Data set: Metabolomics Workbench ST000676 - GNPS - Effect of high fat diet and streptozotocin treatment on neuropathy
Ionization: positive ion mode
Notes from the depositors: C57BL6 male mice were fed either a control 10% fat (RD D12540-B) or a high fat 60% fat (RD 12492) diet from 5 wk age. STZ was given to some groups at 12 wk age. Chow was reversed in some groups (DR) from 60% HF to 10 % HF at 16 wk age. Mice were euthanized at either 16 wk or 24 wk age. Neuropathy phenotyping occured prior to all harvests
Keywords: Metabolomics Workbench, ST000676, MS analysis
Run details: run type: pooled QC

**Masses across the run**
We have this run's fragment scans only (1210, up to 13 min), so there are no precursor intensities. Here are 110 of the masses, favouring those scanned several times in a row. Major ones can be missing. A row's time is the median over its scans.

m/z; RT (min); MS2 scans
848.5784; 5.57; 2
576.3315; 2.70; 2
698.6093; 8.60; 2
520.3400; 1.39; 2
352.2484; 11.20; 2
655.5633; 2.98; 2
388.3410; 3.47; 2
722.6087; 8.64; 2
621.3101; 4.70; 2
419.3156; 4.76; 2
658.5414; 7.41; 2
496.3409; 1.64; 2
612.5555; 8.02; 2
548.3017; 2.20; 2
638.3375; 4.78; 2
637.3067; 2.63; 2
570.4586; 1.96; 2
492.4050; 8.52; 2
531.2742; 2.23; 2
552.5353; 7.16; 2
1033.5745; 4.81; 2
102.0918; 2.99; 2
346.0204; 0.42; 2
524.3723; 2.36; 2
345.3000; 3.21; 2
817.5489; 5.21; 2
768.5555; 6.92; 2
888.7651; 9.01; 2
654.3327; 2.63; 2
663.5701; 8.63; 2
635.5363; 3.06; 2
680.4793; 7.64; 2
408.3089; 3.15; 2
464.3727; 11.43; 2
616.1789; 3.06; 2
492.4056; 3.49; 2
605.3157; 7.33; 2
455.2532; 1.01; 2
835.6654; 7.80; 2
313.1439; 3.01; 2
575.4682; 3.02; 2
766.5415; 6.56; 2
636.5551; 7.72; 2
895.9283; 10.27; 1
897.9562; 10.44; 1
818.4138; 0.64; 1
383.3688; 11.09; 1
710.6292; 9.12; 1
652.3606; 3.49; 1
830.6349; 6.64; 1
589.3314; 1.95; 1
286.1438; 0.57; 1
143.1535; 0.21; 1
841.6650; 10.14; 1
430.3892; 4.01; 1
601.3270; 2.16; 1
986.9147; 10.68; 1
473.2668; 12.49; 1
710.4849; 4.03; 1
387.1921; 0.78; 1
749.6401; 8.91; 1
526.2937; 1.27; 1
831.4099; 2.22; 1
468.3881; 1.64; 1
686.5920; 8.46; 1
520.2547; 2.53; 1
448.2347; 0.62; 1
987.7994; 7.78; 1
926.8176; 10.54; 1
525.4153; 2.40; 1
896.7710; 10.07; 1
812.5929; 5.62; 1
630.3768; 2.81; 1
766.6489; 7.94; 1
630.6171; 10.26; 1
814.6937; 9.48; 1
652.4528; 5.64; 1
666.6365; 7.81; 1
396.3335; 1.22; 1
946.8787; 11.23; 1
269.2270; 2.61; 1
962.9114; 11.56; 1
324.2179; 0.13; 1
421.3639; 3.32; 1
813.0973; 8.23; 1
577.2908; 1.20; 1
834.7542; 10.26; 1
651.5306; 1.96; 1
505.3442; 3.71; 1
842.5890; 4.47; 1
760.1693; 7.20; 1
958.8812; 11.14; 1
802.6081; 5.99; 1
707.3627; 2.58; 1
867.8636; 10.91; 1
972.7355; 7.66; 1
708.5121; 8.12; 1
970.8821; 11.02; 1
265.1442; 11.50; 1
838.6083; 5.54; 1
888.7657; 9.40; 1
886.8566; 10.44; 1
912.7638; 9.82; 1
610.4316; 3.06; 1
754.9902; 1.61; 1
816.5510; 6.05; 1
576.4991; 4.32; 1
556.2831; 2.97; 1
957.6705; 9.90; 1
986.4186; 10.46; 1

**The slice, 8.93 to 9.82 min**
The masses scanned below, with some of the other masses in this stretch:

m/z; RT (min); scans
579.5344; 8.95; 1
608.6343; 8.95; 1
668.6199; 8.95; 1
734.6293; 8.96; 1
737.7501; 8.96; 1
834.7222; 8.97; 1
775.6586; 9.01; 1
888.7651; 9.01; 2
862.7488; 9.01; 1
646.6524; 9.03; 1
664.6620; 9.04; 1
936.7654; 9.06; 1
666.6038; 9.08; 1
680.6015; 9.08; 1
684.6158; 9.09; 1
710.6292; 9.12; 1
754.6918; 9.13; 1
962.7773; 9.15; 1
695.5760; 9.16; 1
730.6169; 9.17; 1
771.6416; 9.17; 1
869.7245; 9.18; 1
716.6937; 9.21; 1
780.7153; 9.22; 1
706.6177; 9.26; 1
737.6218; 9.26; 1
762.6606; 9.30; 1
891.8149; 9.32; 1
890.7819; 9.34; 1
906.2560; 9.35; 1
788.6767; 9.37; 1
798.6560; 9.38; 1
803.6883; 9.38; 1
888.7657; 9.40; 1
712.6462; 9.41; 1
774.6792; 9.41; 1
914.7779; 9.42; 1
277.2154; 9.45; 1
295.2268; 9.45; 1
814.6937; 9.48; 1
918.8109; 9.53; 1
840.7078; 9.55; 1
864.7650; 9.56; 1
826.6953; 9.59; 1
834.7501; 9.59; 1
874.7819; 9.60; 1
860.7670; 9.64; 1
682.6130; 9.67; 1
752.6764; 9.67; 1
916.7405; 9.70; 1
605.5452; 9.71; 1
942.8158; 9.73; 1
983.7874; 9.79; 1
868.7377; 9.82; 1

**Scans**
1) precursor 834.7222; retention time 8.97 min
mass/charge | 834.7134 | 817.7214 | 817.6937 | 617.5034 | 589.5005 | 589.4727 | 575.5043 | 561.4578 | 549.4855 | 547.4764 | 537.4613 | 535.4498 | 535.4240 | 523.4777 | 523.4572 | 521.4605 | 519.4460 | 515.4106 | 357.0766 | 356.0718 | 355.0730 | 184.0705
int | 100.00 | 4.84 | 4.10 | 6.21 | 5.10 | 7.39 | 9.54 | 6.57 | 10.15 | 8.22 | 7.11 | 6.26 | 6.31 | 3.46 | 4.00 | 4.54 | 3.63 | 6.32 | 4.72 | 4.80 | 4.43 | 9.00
Precursor loses NH3 to 817.6937.

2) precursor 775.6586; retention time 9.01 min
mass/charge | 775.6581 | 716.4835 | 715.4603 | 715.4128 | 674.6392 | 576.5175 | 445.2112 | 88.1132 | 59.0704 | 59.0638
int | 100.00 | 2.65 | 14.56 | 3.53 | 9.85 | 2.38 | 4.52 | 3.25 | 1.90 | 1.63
Ion formula probably C47H87N2O6+. This ion alone may not settle the call.

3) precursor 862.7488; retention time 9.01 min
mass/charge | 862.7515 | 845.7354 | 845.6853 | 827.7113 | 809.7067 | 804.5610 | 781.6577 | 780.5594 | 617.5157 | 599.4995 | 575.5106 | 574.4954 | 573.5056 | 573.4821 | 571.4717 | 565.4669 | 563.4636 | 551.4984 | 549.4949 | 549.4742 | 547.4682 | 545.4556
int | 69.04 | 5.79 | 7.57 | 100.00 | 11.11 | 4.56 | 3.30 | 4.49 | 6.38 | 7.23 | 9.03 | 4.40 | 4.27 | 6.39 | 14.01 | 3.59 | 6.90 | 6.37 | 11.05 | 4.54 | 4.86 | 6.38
C53H100NO7+; most likely C53H96O7 as [M+NH4]+. No structure assigned. Confidence 0.88.
Peak formulas, by exact mass: m/z 862.7515 C53H100NO7+ (precursor) | m/z 827.7113 C53H95O6+ | m/z 809.7067 C53H93O5+ | m/z 617.5157 C39H69O5+ | m/z 573.5056 C34H69O6+ | m/z 563.4636 C35H63O5+ | m/z 549.4742 C31H65O7+ | m/z 545.4556 C35H61O4+

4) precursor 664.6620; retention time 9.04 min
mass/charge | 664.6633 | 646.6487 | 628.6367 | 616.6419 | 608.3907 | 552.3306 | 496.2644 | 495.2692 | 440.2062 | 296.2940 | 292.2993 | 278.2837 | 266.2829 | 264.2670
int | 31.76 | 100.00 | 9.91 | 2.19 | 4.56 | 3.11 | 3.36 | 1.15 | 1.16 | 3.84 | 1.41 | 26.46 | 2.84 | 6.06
C43H86NO3+; most likely C43H85NO3 as [M+H]+. No structure assigned. Confidence 0.99.
Peak formulas, by exact mass: m/z 664.6633 C43H86NO3+ (precursor) | m/z 646.6487 C43H84NO2+ | m/z 628.6367 C43H82NO+ | m/z 278.2837 C19H36N+ | m/z 264.2670 C18H34N+

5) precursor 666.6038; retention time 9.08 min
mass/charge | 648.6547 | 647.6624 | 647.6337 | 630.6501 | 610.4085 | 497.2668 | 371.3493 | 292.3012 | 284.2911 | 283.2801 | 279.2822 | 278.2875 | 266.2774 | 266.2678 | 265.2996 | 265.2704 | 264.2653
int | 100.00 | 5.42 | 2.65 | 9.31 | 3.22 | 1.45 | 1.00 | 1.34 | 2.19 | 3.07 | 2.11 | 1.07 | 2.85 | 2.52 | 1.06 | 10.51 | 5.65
Ion formula C41H80NO5+; adduct and structure open. This ion alone may not settle the call. Some main peaks are unassigned, so the spectrum may be mixed.

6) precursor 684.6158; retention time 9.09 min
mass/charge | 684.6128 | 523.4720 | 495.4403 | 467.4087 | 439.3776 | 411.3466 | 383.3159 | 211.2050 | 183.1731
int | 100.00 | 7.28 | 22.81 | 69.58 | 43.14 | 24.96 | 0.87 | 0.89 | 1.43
[M+NH4]+ of TG 38:0, C41H78O6 (rule-based lipid annotation).
Peak formulas, by exact mass: m/z 684.6128 C41H82NO6+ (precursor) | m/z 523.4720 C33H63O4+ | m/z 495.4403 C31H59O4+ | m/z 467.4087 C29H55O4+ | m/z 439.3776 C27H51O4+ | m/z 411.3466 C25H47O4+

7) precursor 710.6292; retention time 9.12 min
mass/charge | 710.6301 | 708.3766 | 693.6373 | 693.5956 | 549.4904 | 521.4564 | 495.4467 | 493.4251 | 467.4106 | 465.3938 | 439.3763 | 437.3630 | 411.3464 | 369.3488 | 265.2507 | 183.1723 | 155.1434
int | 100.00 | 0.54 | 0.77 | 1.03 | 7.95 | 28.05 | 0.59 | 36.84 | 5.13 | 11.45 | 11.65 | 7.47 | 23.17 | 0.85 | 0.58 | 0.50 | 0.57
Level 3: TG 40:1 | C43H80O6 | [M+NH4]+.
Peak formulas, by exact mass: m/z 710.6301 C43H84NO6+ (precursor) | m/z 549.4904 C35H65O4+ | m/z 521.4564 C33H61O4+ | m/z 493.4251 C31H57O4+ | m/z 467.4106 C29H55O4+ | m/z 465.3938 C29H53O4+ | m/z 439.3763 C27H51O4+ | m/z 437.3630 C27H49O4+ | m/z 411.3464 C25H47O4+

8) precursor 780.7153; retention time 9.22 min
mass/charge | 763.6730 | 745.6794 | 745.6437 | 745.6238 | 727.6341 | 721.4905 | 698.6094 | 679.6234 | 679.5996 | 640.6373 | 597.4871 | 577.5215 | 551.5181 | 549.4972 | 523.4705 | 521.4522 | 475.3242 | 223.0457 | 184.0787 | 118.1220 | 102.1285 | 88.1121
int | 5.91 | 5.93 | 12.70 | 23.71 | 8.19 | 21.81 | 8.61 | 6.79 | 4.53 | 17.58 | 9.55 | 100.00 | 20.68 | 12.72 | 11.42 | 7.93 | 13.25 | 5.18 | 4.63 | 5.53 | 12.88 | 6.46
Small ions: 118.1220 C6H16NO+, 102.1285 C6H16N+, 88.1121 C5H14N+.

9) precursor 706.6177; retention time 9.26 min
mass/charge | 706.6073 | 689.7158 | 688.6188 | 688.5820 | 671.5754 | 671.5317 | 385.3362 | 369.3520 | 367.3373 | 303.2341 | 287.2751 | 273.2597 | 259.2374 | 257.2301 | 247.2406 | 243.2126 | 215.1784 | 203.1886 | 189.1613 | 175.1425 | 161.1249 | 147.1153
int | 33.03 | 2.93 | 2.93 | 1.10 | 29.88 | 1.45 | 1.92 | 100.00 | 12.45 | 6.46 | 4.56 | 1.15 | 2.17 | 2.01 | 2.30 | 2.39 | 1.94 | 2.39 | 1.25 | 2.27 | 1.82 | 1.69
Lipid CE 20:4;O (C47H76O3, [M+NH4]+); chains and positions are not fixed. Confidence 0.98.
Peak formulas, by exact mass: m/z 706.6073 C47H80NO3+ (precursor) | m/z 671.5754 C47H75O2+ | m/z 369.3520 C27H45+ | m/z 367.3373 C27H43+ | m/z 303.2341 C20H31O2+ | m/z 287.2751 C21H35+

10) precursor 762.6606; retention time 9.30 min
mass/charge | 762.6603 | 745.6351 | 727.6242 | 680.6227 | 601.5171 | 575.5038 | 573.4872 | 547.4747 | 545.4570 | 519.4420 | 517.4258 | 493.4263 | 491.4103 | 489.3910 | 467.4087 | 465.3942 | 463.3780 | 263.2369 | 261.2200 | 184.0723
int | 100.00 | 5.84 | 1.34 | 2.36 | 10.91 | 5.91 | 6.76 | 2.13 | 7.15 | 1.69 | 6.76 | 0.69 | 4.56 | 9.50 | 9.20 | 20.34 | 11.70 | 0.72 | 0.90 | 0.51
triacylglycerol; TG 44:3; C47H84O6; [M+NH4]+.
Peak formulas, by exact mass: m/z 762.6603 C47H88NO6+ (precursor) | m/z 745.6351 C47H85O6+ | m/z 727.6242 C47H83O5+ | m/z 680.6227 C42H82NO5+ | m/z 601.5171 C39H69O4+ | m/z 575.5038 C37H67O4+ | m/z 573.4872 C37H65O4+ | m/z 547.4747 C35H63O4+ | m/z 545.4570 C35H61O4+ | m/z 519.4420 C33H59O4+ | m/z 517.4258 C33H57O4+ | m/z 491.4103 C31H55O4+ | m/z 489.3910 C31H53O4+ | m/z 467.4087 C29H55O4+ | m/z 465.3942 C29H53O4+ | m/z 463.3780 C29H51O4+ | m/z 261.2200 C18H29O+

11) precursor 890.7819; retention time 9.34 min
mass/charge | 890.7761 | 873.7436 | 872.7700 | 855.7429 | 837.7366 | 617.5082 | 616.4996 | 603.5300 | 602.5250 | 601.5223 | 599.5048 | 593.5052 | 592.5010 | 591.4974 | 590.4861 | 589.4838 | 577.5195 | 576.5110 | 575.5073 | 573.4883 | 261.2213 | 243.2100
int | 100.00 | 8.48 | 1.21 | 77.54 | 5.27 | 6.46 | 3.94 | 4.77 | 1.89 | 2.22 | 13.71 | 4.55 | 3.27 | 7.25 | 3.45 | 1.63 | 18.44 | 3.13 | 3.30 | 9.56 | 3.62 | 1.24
C55H104NO7+; most likely C55H100O7 as [M+NH4]+. No structure assigned. Confidence 0.99.
Peak formulas, by exact mass: m/z 890.7761 C55H104NO7+ (precursor) | m/z 855.7429 C55H99O6+ | m/z 837.7366 C55H97O5+ | m/z 591.4974 C37H67O5+ | m/z 577.5195 C37H69O4+ | m/z 575.5073 C37H67O4+ | m/z 573.4883 C37H65O4+ | m/z 261.2213 C18H29O+

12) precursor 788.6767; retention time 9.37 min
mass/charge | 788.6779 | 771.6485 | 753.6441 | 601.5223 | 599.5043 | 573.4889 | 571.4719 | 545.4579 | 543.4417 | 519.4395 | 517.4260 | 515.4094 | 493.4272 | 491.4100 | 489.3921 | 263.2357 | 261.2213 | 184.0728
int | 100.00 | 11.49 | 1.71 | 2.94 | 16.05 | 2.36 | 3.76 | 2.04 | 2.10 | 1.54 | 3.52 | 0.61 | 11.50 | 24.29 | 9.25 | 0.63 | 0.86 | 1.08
Level 3: TG 46:4 | C49H86O6 | [M+NH4]+. Sum composition; the individual chains are not resolved.
Peak formulas, by exact mass: m/z 788.6779 C49H90NO6+ (precursor) | m/z 771.6485 C49H87O6+ | m/z 753.6441 C49H85O5+ | m/z 601.5223 C39H69O4+ | m/z 599.5043 C39H67O4+ | m/z 573.4889 C37H65O4+ | m/z 571.4719 C37H63O4+ | m/z 545.4579 C35H61O4+ | m/z 543.4417 C35H59O4+ | m/z 519.4395 C33H59O4+ | m/z 517.4260 C33H57O4+ | m/z 493.4272 C31H57O4+ | m/z 491.4100 C31H55O4+ | m/z 489.3921 C31H53O4+

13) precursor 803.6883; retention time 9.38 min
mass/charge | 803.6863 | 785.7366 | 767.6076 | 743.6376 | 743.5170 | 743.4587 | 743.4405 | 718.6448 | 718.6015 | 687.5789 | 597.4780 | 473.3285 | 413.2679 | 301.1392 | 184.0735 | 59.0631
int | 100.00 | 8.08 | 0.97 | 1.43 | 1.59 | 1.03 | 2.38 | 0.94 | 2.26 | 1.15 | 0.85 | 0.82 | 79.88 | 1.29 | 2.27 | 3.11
Ion formula probably C49H91N2O6+. This ion alone may not settle the call. Confidence 0.56.
Peak formulas, by exact mass: m/z 803.6863 C49H91N2O6+ (precursor) | m/z 413.2679 C26H37O4+

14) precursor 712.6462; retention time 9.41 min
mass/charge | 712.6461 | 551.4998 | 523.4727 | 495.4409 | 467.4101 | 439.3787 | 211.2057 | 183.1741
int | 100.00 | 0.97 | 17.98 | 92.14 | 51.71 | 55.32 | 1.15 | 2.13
Level 3: TG 40:0 | C43H82O6 | [M+NH4]+.
Peak formulas, by exact mass: m/z 712.6461 C43H86NO6+ (precursor) | m/z 523.4727 C33H63O4+ | m/z 495.4409 C31H59O4+ | m/z 467.4101 C29H55O4+ | m/z 439.3787 C27H51O4+

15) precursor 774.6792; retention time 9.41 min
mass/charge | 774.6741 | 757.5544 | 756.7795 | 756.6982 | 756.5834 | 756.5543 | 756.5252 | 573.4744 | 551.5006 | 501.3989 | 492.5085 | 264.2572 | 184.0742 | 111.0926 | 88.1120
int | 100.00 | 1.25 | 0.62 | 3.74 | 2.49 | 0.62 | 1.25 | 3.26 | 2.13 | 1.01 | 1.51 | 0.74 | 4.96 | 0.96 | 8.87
Small ions: 111.0926 C6H11N2+, 88.1120 C5H14N+.

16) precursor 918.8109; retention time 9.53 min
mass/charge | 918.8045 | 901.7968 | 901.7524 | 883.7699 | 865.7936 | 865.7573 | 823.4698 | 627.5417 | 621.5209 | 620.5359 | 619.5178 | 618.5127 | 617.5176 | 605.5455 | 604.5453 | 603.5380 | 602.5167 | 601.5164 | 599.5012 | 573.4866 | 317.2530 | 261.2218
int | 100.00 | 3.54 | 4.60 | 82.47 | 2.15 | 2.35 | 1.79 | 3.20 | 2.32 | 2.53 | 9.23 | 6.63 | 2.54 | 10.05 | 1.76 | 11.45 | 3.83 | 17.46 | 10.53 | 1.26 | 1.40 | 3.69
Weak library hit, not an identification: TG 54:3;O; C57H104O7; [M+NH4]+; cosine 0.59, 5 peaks. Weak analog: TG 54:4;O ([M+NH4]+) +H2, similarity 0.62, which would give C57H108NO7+. Precursor loses H2O + NH3 to 883.7699.

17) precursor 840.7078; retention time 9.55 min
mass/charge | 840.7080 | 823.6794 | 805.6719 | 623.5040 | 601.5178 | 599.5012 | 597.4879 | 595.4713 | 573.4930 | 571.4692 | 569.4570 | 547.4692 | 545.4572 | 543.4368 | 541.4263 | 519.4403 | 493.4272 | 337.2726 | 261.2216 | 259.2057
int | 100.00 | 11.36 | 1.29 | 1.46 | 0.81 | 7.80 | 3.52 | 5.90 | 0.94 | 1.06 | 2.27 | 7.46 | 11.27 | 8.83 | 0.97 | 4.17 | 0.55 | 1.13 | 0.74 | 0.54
triacylglycerol; TG 50:6; C53H90O6; [M+NH4]+.
Peak formulas, by exact mass: m/z 840.7080 C53H94NO6+ (precursor) | m/z 823.6794 C53H91O6+ | m/z 805.6719 C53H89O5+ | m/z 623.5040 C41H67O4+ | m/z 601.5178 C39H69O4+ | m/z 599.5012 C39H67O4+ | m/z 597.4879 C39H65O4+ | m/z 595.4713 C39H63O4+ | m/z 571.4692 C37H63O4+ | m/z 569.4570 C37H61O4+ | m/z 547.4692 C35H63O4+ | m/z 545.4572 C35H61O4+ | m/z 541.4263 C35H57O4+ | m/z 519.4403 C33H59O4+ | m/z 493.4272 C31H57O4+ | m/z 337.2726 C21H37O3+ | m/z 261.2216 C18H29O+ | m/z 259.2057 C18H27O+

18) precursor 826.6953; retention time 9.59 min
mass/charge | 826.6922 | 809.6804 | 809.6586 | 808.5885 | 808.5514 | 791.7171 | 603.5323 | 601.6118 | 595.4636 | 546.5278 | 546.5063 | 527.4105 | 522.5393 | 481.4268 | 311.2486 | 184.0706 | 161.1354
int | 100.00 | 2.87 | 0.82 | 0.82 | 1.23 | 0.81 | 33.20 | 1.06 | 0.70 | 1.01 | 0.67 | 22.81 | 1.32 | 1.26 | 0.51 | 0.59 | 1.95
Ion formula probably C52H92NO6+.
Peak formulas, by exact mass: m/z 826.6922 C52H92NO6+ (precursor) | m/z 603.5323 C39H71O4+ | m/z 527.4105 C34H55O4+

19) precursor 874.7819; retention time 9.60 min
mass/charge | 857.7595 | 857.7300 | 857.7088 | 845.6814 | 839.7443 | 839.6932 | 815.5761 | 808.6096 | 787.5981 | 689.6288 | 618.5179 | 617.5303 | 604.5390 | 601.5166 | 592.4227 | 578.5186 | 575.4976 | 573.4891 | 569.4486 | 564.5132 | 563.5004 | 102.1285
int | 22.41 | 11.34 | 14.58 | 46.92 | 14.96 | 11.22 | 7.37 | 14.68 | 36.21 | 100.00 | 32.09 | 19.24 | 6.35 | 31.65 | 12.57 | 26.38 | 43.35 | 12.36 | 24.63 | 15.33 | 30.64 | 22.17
Ion formula probably C55H104NO6+. Confidence 0.76.
Peak formulas, by exact mass: m/z 857.7595 C55H101O6+ | m/z 839.7443 C55H99O5+ | m/z 689.6288 C44H83NO4+• | m/z 618.5179 C39H70O5+• | m/z 601.5166 C39H69O4+ | m/z 578.5186 C36H68NO4+ | m/z 573.4891 C37H65O4+ | m/z 563.5004 C36H67O4+

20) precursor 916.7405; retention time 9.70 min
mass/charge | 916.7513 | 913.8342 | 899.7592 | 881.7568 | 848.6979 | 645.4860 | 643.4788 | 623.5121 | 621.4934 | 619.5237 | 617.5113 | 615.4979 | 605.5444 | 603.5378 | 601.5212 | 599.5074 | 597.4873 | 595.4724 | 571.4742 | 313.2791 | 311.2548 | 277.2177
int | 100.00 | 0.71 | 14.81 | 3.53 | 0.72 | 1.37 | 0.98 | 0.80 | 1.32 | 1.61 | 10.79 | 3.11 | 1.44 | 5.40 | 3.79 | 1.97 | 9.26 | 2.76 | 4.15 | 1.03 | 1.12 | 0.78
Ion formula C59H98NO6+; adduct and structure open. Confidence 0.95.
Peak formulas, by exact mass: m/z 848.6979 C58H90NO3+ | m/z 645.4860 C43H65O4+ | m/z 617.5113 C39H69O5+ | m/z 615.4979 C39H67O5+ | m/z 601.5212 C39H69O4+ | m/z 597.4873 C39H65O4+ | m/z 595.4724 C39H63O4+ | m/z 571.4742 C37H63O4+ | m/z 277.2177 C18H29O2+

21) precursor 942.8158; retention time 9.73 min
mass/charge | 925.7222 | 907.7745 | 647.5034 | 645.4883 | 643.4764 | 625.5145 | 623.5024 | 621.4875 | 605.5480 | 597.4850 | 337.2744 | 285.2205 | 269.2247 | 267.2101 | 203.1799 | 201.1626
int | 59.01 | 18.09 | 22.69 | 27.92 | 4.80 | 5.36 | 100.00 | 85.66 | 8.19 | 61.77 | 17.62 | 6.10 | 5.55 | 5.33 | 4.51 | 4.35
Ion formula probably C57H109NNaO7+. This ion alone may not settle the call.

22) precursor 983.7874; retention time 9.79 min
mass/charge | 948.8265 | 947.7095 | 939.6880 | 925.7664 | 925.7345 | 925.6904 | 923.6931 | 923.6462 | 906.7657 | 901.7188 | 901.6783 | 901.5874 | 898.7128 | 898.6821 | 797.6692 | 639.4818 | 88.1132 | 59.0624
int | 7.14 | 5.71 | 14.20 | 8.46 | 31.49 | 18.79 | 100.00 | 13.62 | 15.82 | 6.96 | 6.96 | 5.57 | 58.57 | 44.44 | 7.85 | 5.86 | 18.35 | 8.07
Ion formula probably C63H103N2O6+. This ion alone may not settle the call. Confidence 0.55.
Peak formulas, by exact mass: m/z 925.7664 C62H101O5+ | m/z 906.7657 C62H100NO3+ | m/z 901.7188 C61H93N2O3+ | m/z 898.7128 C62H92NO3+ | m/z 898.6821 C57H90N2O6+• | m/z 797.6692 C51H89O6+ | m/z 639.4818 C44H63O3+ | m/z 88.1132 C5H14N+

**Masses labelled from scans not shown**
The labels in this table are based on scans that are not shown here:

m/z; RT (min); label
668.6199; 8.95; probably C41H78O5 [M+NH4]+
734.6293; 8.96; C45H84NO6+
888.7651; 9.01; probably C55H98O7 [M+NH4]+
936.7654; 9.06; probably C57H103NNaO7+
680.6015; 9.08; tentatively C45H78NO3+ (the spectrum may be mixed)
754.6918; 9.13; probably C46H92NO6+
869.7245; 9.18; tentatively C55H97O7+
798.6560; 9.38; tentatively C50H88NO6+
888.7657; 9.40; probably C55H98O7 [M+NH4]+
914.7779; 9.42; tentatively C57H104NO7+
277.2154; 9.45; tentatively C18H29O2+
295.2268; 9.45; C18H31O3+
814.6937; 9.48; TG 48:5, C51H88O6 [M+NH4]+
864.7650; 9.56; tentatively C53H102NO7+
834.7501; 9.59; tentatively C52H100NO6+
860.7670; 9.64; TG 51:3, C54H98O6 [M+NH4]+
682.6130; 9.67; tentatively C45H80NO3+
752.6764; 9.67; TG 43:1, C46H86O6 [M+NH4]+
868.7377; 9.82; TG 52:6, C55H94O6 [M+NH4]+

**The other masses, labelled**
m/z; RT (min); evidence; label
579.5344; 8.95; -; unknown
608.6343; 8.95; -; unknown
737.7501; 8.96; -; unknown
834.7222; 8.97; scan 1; unknown
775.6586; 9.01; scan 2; tentatively C47H87N2O6+
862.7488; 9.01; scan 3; probably C53H96O7 [M+NH4]+
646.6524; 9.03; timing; probably [M+H-H2O]+ of the molecule that gives 664.6620 (C43H85NO3)
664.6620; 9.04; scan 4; probably C43H85NO3 [M+H]+
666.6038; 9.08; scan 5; probably C41H80NO5+ (the spectrum may be mixed)
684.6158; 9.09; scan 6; TG 38:0, C41H78O6 [M+NH4]+
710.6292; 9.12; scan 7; TG 40:1, C43H80O6 [M+NH4]+
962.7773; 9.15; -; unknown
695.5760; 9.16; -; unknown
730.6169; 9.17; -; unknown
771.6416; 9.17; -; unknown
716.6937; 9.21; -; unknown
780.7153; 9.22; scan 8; unknown
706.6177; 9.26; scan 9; CE 20:4;O, C47H76O3 [M+NH4]+
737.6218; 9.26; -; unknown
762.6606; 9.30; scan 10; TG 44:3, C47H84O6 [M+NH4]+
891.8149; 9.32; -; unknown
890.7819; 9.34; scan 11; probably C55H100O7 [M+NH4]+
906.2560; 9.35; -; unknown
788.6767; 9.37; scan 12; TG 46:4, C49H86O6 [M+NH4]+
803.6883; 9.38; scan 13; tentatively C49H91N2O6+
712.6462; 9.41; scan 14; TG 40:0, C43H82O6 [M+NH4]+
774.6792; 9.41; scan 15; unknown
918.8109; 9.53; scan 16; unknown
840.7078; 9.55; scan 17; TG 50:6, C53H90O6 [M+NH4]+
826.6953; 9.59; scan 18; tentatively C52H92NO6+
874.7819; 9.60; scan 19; tentatively C55H104NO6+
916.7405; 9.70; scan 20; C59H98NO6+
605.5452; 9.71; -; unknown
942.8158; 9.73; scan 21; tentatively C57H109NNaO7+
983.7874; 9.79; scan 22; tentatively C63H103N2O6+

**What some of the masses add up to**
- At 9.04 min, 2 masses probably come from one molecule, C43H85NO3: 664.6620 [M+H]+ and 646.6524 [M+H-H2O]+.